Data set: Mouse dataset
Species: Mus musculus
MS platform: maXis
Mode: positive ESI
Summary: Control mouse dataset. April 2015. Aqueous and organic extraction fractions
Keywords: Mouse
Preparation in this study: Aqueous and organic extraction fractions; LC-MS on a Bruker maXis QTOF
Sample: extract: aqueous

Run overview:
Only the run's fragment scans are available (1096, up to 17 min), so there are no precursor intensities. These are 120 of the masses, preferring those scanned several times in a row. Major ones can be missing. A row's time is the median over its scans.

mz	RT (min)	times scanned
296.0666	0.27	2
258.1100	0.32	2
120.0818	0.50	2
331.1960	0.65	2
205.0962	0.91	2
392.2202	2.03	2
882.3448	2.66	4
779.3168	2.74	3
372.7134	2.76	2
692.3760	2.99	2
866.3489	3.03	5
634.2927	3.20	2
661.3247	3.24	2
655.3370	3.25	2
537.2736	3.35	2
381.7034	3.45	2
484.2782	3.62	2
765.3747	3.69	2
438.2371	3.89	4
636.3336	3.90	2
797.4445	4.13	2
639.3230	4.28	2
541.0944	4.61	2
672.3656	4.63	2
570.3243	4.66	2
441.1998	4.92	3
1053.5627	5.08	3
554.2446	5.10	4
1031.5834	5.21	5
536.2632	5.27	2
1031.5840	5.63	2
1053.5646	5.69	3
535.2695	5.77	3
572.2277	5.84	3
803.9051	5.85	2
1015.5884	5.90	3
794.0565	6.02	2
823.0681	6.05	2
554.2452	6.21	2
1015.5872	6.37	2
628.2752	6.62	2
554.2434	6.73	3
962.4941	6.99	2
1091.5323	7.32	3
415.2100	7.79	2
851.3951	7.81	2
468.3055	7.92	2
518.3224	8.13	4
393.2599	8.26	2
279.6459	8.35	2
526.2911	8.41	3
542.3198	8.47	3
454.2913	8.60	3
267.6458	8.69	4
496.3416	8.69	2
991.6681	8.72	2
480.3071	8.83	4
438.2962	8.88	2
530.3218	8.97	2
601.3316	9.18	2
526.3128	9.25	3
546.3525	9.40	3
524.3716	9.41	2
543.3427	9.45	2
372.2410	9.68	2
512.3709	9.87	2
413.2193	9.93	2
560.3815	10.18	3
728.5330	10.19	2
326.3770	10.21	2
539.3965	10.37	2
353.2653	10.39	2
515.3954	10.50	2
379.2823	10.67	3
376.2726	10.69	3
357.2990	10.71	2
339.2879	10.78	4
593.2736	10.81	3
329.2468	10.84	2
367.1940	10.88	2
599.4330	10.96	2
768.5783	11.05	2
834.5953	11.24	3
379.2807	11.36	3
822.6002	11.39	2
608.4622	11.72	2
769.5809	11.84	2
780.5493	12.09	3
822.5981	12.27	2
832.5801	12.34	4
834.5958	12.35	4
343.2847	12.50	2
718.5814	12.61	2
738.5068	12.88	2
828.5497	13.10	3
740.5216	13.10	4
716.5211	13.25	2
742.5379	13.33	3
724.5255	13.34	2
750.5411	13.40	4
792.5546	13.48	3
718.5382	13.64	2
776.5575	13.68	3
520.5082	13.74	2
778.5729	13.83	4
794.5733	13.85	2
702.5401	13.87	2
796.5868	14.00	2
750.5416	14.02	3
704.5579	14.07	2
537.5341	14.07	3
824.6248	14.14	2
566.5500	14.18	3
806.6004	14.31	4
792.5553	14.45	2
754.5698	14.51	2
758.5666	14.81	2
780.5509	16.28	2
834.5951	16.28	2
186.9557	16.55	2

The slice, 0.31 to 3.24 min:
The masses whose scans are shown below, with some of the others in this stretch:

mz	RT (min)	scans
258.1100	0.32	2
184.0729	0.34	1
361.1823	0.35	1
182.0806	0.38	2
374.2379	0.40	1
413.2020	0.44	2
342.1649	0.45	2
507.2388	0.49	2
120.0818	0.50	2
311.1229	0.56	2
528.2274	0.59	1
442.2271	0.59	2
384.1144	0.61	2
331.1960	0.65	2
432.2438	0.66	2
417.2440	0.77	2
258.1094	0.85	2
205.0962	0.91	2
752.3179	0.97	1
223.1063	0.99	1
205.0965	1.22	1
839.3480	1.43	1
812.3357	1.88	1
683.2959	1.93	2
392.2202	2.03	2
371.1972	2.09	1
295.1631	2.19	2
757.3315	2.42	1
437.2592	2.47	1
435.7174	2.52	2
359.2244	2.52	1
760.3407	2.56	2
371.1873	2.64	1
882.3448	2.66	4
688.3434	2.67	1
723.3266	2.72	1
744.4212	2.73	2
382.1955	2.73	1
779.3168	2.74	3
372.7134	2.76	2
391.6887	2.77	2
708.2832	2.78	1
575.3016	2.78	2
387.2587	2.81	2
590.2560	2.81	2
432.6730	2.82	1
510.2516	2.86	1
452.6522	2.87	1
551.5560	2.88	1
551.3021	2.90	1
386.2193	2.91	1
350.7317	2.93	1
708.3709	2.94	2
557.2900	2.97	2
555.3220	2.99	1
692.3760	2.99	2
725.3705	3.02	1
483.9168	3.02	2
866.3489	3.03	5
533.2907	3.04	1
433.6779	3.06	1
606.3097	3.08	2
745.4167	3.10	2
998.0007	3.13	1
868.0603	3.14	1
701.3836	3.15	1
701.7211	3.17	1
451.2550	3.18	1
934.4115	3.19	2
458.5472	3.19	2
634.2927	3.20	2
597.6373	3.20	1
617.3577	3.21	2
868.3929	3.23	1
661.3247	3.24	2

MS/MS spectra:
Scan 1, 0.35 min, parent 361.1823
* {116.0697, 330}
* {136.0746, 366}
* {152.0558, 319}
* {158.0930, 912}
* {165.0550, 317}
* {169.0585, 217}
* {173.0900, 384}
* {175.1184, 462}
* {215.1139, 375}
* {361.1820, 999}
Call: C13H25N6O6+; most likely C13H24N6O6 as [M+H]+. No structure assigned. Estimated probability 0.94.
Peak formulas, by exact mass:
116.0697 C5H10NO2+
136.0746 C8H10NO+
152.0558 C5H6N5O+
165.0550 C9H9O3+
169.0585 C5H7N5O2+•
175.1184 C6H15N4O2+
361.1820 C13H25N6O6+ (precursor)

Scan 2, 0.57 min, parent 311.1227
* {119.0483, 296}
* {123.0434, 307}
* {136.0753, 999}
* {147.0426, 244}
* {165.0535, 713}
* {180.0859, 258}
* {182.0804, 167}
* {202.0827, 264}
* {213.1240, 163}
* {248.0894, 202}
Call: Tentative: Glutamyltyrosine (C14H18N2O6, [M+H]+), C(CC(=O)NC(Cc1ccc(O)cc1)C(=O)O)C(N)C(=O)O, or a close isomer.
Peak formulas, by exact mass:
119.0483 C8H7O+
123.0434 C7H7O2+
136.0753 C8H10NO+
147.0426 C9H7O2+
165.0535 C9H9O3+
182.0804 C9H12NO3+
248.0894 C13H14NO4+ (CH5NO2 lost)

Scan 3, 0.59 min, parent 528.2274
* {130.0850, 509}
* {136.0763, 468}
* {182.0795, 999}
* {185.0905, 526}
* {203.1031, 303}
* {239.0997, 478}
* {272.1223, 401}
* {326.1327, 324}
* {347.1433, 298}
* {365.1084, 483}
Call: No formula scored well. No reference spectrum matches.

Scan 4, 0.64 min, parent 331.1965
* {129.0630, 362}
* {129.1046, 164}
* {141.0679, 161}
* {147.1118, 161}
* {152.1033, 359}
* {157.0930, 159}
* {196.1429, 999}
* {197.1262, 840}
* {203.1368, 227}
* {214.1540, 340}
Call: By mass alone: 147.1118 C6H15N2O2+. No formula scored well. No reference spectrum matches.

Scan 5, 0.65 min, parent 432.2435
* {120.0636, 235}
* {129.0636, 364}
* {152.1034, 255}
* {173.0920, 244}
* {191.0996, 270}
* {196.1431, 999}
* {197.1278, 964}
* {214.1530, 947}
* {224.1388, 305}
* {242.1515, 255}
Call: C18H34N5O7+; most likely C18H33N5O7 as [M+H]+. No structure assigned. Estimated probability 0.93.
Structure candidates for C18H33N5O7 [M+H]+, most likely first:
CC(C)CC(NC(=O)C(N)CCC(N)=O)C(=O)NC(C)C(=O)NC(C(=O)O)C(C)O (in silico), p=0.12
CCC(C)C(NC(=O)C(N)CCC(N)=O)C(=O)NC(C)C(=O)NC(C(=O)O)C(C)O (in silico), p=0.06
other, p=0.82
Peak formulas, by exact mass:
173.0920 C7H13N2O3+
196.1431 C10H18N3O+
197.1278 C10H17N2O2+
214.1530 C10H20N3O2+
224.1388 C11H18N3O2+
242.1515 C16H20NO+

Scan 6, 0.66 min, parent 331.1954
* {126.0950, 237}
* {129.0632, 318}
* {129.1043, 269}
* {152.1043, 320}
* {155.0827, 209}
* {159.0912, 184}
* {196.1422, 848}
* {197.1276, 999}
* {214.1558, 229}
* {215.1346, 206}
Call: No formula scored well. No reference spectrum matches.

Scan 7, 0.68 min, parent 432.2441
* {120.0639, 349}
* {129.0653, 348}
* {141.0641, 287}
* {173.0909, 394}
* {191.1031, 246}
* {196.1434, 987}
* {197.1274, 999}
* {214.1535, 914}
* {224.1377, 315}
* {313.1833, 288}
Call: C18H34N5O7+; most likely C18H33N5O7 as [M+H]+. No structure assigned. Estimated probability 0.94.
Structure candidates for C18H33N5O7 [M+H]+, most likely first:
CC(C)CC(NC(=O)C(N)CCC(N)=O)C(=O)NC(C)C(=O)NC(C(=O)O)C(C)O (in silico), p=0.12
CCC(C)C(NC(=O)C(N)CCC(N)=O)C(=O)NC(C)C(=O)NC(C(=O)O)C(C)O (in silico), p=0.06
other, p=0.82
Peak formulas, by exact mass:
129.0653 C5H9N2O2+
173.0909 C7H13N2O3+
191.1031 C10H13N3O+•
196.1434 C10H18N3O+
197.1274 C10H17N2O2+
214.1535 C10H20N3O2+
224.1377 C11H18N3O2+

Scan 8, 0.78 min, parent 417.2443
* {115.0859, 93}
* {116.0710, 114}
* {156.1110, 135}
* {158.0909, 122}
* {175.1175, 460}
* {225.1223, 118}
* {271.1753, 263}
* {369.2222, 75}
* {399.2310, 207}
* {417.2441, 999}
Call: C17H33N6O6+; most likely C17H32N6O6 as [M+H]+. No structure assigned. Estimated probability 0.93. Likely class: Polypeptides.
Peak formulas, by exact mass:
115.0859 C5H11N2O+
116.0710 C5H10NO2+
158.0909 C6H12N3O2+
175.1175 C6H15N4O2+
225.1223 C11H17N2O3+
271.1753 C12H23N4O3+
369.2222 C16H29N6O4+ (CH4O2 lost)
399.2310 C17H31N6O5+ (H2O lost)
417.2441 C17H33N6O6+ (precursor)

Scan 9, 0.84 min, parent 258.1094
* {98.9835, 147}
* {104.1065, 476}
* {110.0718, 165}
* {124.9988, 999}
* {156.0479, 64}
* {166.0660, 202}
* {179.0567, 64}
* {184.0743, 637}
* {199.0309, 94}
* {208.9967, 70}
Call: The ion is C8H21NO6P+. Estimated probability 0.99. Likely class: Glycerophospholipids.
Peak formulas, by exact mass:
98.9835 H4O4P+
104.1065 C5H14NO+
124.9988 C2H6O4P+

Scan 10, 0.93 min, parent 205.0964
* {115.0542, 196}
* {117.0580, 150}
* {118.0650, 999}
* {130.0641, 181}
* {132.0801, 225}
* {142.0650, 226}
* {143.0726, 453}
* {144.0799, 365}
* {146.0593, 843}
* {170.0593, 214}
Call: Tryptophan, C11H12N2O2, [M+H]+, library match (level 2). SMILES NC(Cc1c[nH]c2ccccc12)C(=O)O No standard was run, so an isomer is possible. Class: Indoles and derivatives.
Peak formulas, by exact mass:
115.0542 C9H7+ (C2H6N2O2 lost)
118.0650 C8H8N+ from *c1c[nH]c2ccccc12
130.0641 C9H8N+ indolylmethyl (quinolinium)
132.0801 C9H10N+ from *Cc1c[nH]c2ccccc12
142.0650 C10H8N+ (CH5NO2 lost)
143.0726 C10H9N+•
144.0799 C10H10N+ (CH3NO2 lost)
146.0593 C9H8NO+ (C2H5NO lost)
170.0593 C11H8NO+ (H2O + NH3 lost)

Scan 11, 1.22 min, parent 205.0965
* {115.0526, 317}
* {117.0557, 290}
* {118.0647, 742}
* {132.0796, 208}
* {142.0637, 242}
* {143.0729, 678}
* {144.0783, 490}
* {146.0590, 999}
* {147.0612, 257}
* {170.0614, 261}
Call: [M+H]+ of C11H12N2O2. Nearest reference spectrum Tryptophan, NC(Cc1c[nH]c2ccccc12)C(=O)O; the fit is partial, so an isomer is as likely. Compound class: Organoheterocyclic compounds / Indoles and derivatives.
Peak formulas, by exact mass:
115.0526 C9H7+ (C2H6N2O2 lost)
117.0557 C8H7N+•
118.0647 C8H8N+ (C3H5NO2 lost)
132.0796 C9H10N+ (C2H3NO2 lost)
142.0637 C10H8N+ (CH5NO2 lost)
143.0729 C10H9N+•
146.0590 C9H8NO+ (C2H5NO lost)

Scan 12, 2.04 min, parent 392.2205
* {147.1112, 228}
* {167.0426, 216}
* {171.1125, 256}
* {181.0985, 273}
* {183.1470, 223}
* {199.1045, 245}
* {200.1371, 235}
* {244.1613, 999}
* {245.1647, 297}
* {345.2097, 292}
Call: By mass alone: 147.1112 C6H15N2O2+. No formula scored well. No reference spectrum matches.

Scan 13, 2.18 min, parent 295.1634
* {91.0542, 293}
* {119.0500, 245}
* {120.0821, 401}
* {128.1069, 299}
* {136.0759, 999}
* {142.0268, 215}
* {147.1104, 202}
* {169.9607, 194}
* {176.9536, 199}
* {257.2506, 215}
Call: The ion is C15H23N2O4+. This scan alone may not settle the call.

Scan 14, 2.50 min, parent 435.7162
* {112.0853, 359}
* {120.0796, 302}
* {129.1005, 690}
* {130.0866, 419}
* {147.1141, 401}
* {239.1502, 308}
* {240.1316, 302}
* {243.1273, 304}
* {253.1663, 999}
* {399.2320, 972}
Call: By mass alone: 130.0866 C6H12NO2+, 120.0796 C8H10N+. No formula scored well. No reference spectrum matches.

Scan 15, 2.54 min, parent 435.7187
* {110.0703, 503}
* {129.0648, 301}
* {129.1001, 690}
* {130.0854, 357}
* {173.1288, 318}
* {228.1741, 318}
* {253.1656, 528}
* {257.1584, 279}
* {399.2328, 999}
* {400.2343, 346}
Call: By mass alone: 129.0648 C5H9N2O2+, 110.0703 C5H8N3+. No formula scored well. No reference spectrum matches.

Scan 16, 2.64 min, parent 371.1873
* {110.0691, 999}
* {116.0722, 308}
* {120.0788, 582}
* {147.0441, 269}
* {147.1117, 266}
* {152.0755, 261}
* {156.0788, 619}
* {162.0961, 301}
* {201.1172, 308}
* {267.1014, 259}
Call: By mass alone: 147.1117 C6H15N2O2+. No formula scored well. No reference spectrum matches.

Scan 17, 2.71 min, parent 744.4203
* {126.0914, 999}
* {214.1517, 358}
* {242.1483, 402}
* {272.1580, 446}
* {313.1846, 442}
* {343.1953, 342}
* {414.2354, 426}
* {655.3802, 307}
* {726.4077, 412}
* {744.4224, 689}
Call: Level 4: C41H54FN7O5 | [M+H]+.
Peak formulas, by exact mass:
126.0914 C7H12NO+
343.1953 C15H27N4O5+
655.3802 C39H51N4O5+ (C2H4FN3 lost)
726.4077 C41H53FN7O4+ (H2O lost)
744.4224 C41H55FN7O5+ (precursor)

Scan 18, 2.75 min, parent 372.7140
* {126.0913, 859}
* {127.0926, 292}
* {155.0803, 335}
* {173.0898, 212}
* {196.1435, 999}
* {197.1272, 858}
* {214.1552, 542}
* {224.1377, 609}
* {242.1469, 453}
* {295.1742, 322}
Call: By mass alone: 126.0913 C7H12NO+. No formula scored well. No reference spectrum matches.

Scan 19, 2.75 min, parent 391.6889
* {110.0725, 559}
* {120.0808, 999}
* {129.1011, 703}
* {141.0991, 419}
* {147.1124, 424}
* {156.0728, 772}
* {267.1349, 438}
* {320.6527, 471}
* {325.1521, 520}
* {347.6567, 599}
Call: By mass alone: 120.0808 C8H10N+. No formula scored well. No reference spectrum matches.

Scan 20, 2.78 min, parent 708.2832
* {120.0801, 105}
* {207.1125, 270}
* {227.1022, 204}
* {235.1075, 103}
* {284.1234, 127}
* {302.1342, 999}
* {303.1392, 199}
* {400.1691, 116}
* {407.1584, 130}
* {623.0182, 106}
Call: By mass alone: 120.0801 C8H10N+. No formula scored well. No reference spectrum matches.

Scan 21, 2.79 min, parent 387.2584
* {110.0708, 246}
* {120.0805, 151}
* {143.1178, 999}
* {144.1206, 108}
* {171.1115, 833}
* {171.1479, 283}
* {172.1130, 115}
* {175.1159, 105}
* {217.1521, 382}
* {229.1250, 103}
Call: C18H35N4O5+; most likely C18H34N4O5 as [M+H]+. No structure assigned. Estimated probability 0.94.
Structure candidates for C18H34N4O5 [M+H]+, most likely first:
CC(N)C(=O)NC(C(=O)NC(C(=O)NC(C(=O)O)C(C)C)C(C)C)C(C)C (in silico), p=0.16
other, p=0.84
Peak formulas, by exact mass:
110.0708 C5H8N3+
120.0805 C8H10N+
143.1178 C7H15N2O+
171.1115 C8H15N2O2+
171.1479 C9H19N2O+
217.1521 C10H21N2O3+

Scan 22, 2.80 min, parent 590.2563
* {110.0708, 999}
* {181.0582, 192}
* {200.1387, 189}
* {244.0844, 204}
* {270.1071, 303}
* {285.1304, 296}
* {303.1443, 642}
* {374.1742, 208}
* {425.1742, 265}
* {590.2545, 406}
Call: C26H36N7O9+; most likely C26H35N7O9 as [M+H]+. No structure assigned. Estimated probability 0.90. Likely class: Polypeptides. This scan alone may not settle the call.
Structure candidates for C26H35N7O9 [M+H]+, most likely first:
CC(NC(=O)C(CO)NC(=O)C(N)CCC(=O)O)C(=O)NC(Cc1cnc[nH]1)C(=O)NC(Cc1ccccc1)C(=O)O (in silico), p=0.17
other, p=0.83
Peak formulas, by exact mass:
110.0708 C5H8N3+
200.1387 C9H18N3O2+
244.0844 C16H10N3+
425.1742 C17H25N6O7+
590.2545 C26H36N7O9+ (precursor)

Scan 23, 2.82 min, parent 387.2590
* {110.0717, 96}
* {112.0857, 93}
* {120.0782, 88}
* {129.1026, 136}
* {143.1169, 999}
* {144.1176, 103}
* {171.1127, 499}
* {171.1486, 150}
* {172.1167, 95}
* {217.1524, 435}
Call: C18H35N4O5+; most likely C18H34N4O5 as [M+H]+. No structure assigned. Estimated probability 0.93. Likely class: Polypeptides.
Structure candidates for C18H34N4O5 [M+H]+, most likely first:
CC(N)C(=O)NC(C(=O)NC(C(=O)NC(C(=O)O)C(C)C)C(C)C)C(C)C (in silico), p=0.16
other, p=0.84
Peak formulas, by exact mass:
112.0857 C5H10N3+
129.1026 C6H13N2O+
143.1169 C7H15N2O+
171.1127 C8H15N2O2+
171.1486 C9H19N2O+
217.1524 C10H21N2O3+

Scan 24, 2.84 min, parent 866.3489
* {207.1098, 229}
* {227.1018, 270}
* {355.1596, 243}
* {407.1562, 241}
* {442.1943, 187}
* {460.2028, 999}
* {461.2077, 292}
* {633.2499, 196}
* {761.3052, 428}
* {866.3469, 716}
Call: Ion formula probably C36H52N9O16+. Estimated probability 0.65.
Peak formulas, by exact mass:
761.3052 C33H45N8O13+
866.3469 C36H52N9O16+ (precursor)

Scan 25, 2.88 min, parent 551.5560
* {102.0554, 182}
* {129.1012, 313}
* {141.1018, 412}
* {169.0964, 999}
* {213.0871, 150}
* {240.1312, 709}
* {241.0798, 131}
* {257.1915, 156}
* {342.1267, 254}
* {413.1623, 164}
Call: By mass alone: 102.0554 C4H8NO2+. No formula scored well. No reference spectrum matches.

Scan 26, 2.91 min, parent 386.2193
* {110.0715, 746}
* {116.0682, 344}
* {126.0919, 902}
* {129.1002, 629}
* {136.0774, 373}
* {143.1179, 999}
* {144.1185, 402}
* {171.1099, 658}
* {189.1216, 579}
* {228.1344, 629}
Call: Best structure, with high confidence: Opipramol, OCCN1CCN(CCCN2c3ccccc3C=Cc3ccccc32)CC1 (C23H29N3O, [M+Na]+).

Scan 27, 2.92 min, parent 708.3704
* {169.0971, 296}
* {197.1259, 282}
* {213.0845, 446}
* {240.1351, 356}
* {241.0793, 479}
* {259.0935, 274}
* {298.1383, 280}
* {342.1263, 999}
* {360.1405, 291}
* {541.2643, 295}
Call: No formula scored well. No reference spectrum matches.

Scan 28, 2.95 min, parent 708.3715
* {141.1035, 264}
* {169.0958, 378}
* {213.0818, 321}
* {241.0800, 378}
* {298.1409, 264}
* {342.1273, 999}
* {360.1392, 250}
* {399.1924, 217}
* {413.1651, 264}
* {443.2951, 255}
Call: No formula scored well. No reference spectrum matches.

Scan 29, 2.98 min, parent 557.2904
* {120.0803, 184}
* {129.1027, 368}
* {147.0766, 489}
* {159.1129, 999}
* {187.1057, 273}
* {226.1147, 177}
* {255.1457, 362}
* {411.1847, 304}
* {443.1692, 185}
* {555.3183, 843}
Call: By mass alone: 129.1027 C6H13N2O+, 120.0803 C8H10N+. No formula scored well. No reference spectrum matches.

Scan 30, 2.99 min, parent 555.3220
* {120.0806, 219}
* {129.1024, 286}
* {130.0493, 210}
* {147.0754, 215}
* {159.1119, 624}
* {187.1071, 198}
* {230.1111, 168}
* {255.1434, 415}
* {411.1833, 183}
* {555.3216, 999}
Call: By mass alone: 147.0754 C5H11N2O3+, 130.0493 C5H8NO3+, 129.1024 C6H13N2O+, 120.0806 C8H10N+. No formula scored well. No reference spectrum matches.

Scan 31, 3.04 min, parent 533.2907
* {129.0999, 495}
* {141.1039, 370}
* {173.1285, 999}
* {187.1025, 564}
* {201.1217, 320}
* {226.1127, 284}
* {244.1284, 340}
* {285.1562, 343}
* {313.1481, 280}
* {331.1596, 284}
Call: Ion formula probably C22H41N6O9+. This scan alone may not settle the call. Estimated probability 0.69.
Peak formulas, by exact mass:
173.1285 C8H17N2O2+
201.1217 C9H17N2O3+
226.1127 C5H16N5O5+
244.1284 C10H18N3O4+
331.1596 C13H23N4O6+

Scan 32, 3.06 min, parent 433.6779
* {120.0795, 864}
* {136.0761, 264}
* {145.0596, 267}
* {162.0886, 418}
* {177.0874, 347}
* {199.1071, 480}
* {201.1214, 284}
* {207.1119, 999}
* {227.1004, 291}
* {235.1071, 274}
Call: By mass alone: 145.0596 C5H9N2O3+, 136.0761 C8H10NO+. No formula scored well. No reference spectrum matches.

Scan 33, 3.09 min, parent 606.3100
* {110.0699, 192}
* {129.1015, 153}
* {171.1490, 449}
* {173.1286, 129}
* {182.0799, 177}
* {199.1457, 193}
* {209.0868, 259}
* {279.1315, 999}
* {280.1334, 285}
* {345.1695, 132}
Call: C29H44N5O9+; most likely C29H43N5O9 as [M+H]+. No structure assigned. This scan alone may not settle the call. Estimated probability 0.78.
Structure candidates for C29H43N5O9 [M+H]+, most likely first:
CC(C)C(N)C(=O)NC(C(=O)NC(CCC(=O)O)C(=O)N1CCCC1C(=O)NC(Cc1ccc(O)cc1)C(=O)O)C(C)C (in silico), p=0.12
CC(C)CC(NC(=O)C(C)(C)N)C(=O)NC(CCC(=O)O)C(=O)N1CCCC1C(=O)NC(Cc1ccc(O)cc1)C(=O)O (in silico), p=0.03
other, p=0.85
Peak formulas, by exact mass:
110.0699 C5H8N3+
129.1015 C6H13N2O+
171.1490 C9H19N2O+
173.1286 C8H17N2O2+
182.0799 C9H12NO3+
209.0868 C5H13N4O5+
279.1315 C14H19N2O4+
345.1695 C20H25O5+

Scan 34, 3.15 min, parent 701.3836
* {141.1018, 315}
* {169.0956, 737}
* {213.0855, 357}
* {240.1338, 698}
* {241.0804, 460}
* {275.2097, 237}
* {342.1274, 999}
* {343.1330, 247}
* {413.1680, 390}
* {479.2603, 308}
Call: Tentative formulas, best first: C41H51F2N4O4+ 0.35. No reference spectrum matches.

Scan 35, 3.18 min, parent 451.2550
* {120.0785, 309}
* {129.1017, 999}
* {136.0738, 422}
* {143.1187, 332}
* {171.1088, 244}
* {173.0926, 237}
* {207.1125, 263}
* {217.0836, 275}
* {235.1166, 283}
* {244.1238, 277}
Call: No formula scored well. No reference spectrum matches.

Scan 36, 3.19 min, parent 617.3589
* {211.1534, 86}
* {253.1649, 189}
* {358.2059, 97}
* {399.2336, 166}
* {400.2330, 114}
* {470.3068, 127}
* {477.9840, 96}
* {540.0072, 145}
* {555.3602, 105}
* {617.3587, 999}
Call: Ion formula probably C26H49N8O9+. Estimated probability 0.68.
Peak formulas, by exact mass:
211.1534 C10H19N4O+
400.2330 C20H34NO7+
555.3602 C25H47N8O6+ (CH2O3 lost)
617.3587 C26H49N8O9+ (precursor)

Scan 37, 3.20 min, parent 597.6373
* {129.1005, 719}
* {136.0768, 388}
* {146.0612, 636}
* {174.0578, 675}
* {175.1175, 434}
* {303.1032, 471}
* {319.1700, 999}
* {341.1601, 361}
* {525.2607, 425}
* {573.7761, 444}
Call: No formula scored well. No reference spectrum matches.

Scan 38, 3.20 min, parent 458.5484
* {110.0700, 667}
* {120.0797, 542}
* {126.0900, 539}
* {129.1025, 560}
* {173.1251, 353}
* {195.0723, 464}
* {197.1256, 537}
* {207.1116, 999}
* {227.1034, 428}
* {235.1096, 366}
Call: By mass alone: 129.1025 C6H13N2O+, 120.0797 C8H10N+. No formula scored well. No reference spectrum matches.

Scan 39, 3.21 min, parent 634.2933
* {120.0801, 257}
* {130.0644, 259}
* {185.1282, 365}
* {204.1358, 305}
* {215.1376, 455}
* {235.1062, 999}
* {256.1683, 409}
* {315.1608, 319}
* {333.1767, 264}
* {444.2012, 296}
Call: By mass alone: 130.0644 C9H8N+, 120.0801 C8H10N+. No formula scored well. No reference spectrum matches.

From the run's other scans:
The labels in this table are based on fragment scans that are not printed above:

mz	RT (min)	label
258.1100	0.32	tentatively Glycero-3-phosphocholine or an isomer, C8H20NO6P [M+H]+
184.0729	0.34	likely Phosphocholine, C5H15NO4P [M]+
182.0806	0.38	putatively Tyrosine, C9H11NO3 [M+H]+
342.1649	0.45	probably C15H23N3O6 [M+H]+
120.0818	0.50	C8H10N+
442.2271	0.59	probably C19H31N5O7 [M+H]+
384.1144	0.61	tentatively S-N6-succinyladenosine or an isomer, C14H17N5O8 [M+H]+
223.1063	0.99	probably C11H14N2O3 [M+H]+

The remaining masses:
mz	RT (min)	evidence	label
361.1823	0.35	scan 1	probably C13H24N6O6 [M+H]+
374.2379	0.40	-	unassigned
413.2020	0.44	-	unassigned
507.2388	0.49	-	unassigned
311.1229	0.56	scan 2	tentatively Glutamyltyrosine or an isomer, C14H18N2O6 [M+H]+
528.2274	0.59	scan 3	unassigned
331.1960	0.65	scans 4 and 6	unassigned
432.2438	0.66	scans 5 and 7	probably C18H33N5O7 [M+H]+
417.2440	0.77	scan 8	probably C17H32N6O6 [M+H]+
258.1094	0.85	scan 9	C8H21NO6P+
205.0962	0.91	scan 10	putatively Tryptophan, C11H12N2O2 [M+H]+
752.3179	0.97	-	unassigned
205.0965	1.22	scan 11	tentatively Tryptophan or an isomer, C11H12N2O2 [M+H]+
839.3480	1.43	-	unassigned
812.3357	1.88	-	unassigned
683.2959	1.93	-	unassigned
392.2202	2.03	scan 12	unassigned
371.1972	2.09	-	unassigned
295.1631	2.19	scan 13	probably C15H23N2O4+
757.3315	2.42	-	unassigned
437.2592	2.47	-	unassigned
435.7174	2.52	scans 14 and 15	unassigned
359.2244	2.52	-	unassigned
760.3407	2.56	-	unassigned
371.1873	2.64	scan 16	unassigned
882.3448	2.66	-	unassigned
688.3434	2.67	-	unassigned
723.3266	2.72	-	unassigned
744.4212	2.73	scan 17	probably C41H54FN7O5 [M+H]+
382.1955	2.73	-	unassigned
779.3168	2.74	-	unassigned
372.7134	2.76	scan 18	unassigned
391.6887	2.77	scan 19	unassigned
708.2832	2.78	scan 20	unassigned
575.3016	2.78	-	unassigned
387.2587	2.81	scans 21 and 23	probably C18H34N4O5 [M+H]+
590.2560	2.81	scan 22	probably C26H35N7O9 [M+H]+
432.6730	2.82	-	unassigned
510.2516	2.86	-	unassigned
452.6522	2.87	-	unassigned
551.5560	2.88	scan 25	unassigned
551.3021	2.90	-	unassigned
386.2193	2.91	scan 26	likely Opipramol, C23H29N3O [M+Na]+
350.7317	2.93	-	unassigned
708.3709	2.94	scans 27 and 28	unassigned
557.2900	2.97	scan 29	unassigned
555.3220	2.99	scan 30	unassigned
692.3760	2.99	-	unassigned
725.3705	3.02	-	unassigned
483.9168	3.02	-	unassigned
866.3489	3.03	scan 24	tentatively C36H52N9O16+
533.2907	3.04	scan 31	tentatively C22H41N6O9+
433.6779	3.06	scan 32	unassigned
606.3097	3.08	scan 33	probably C29H43N5O9 [M+H]+
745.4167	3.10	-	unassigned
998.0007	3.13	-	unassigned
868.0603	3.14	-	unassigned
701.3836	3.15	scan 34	unassigned
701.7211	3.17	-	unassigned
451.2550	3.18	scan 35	unassigned
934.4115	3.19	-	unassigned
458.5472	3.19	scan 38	unassigned
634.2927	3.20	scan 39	unassigned
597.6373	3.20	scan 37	unassigned
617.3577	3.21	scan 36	tentatively C26H49N8O9+
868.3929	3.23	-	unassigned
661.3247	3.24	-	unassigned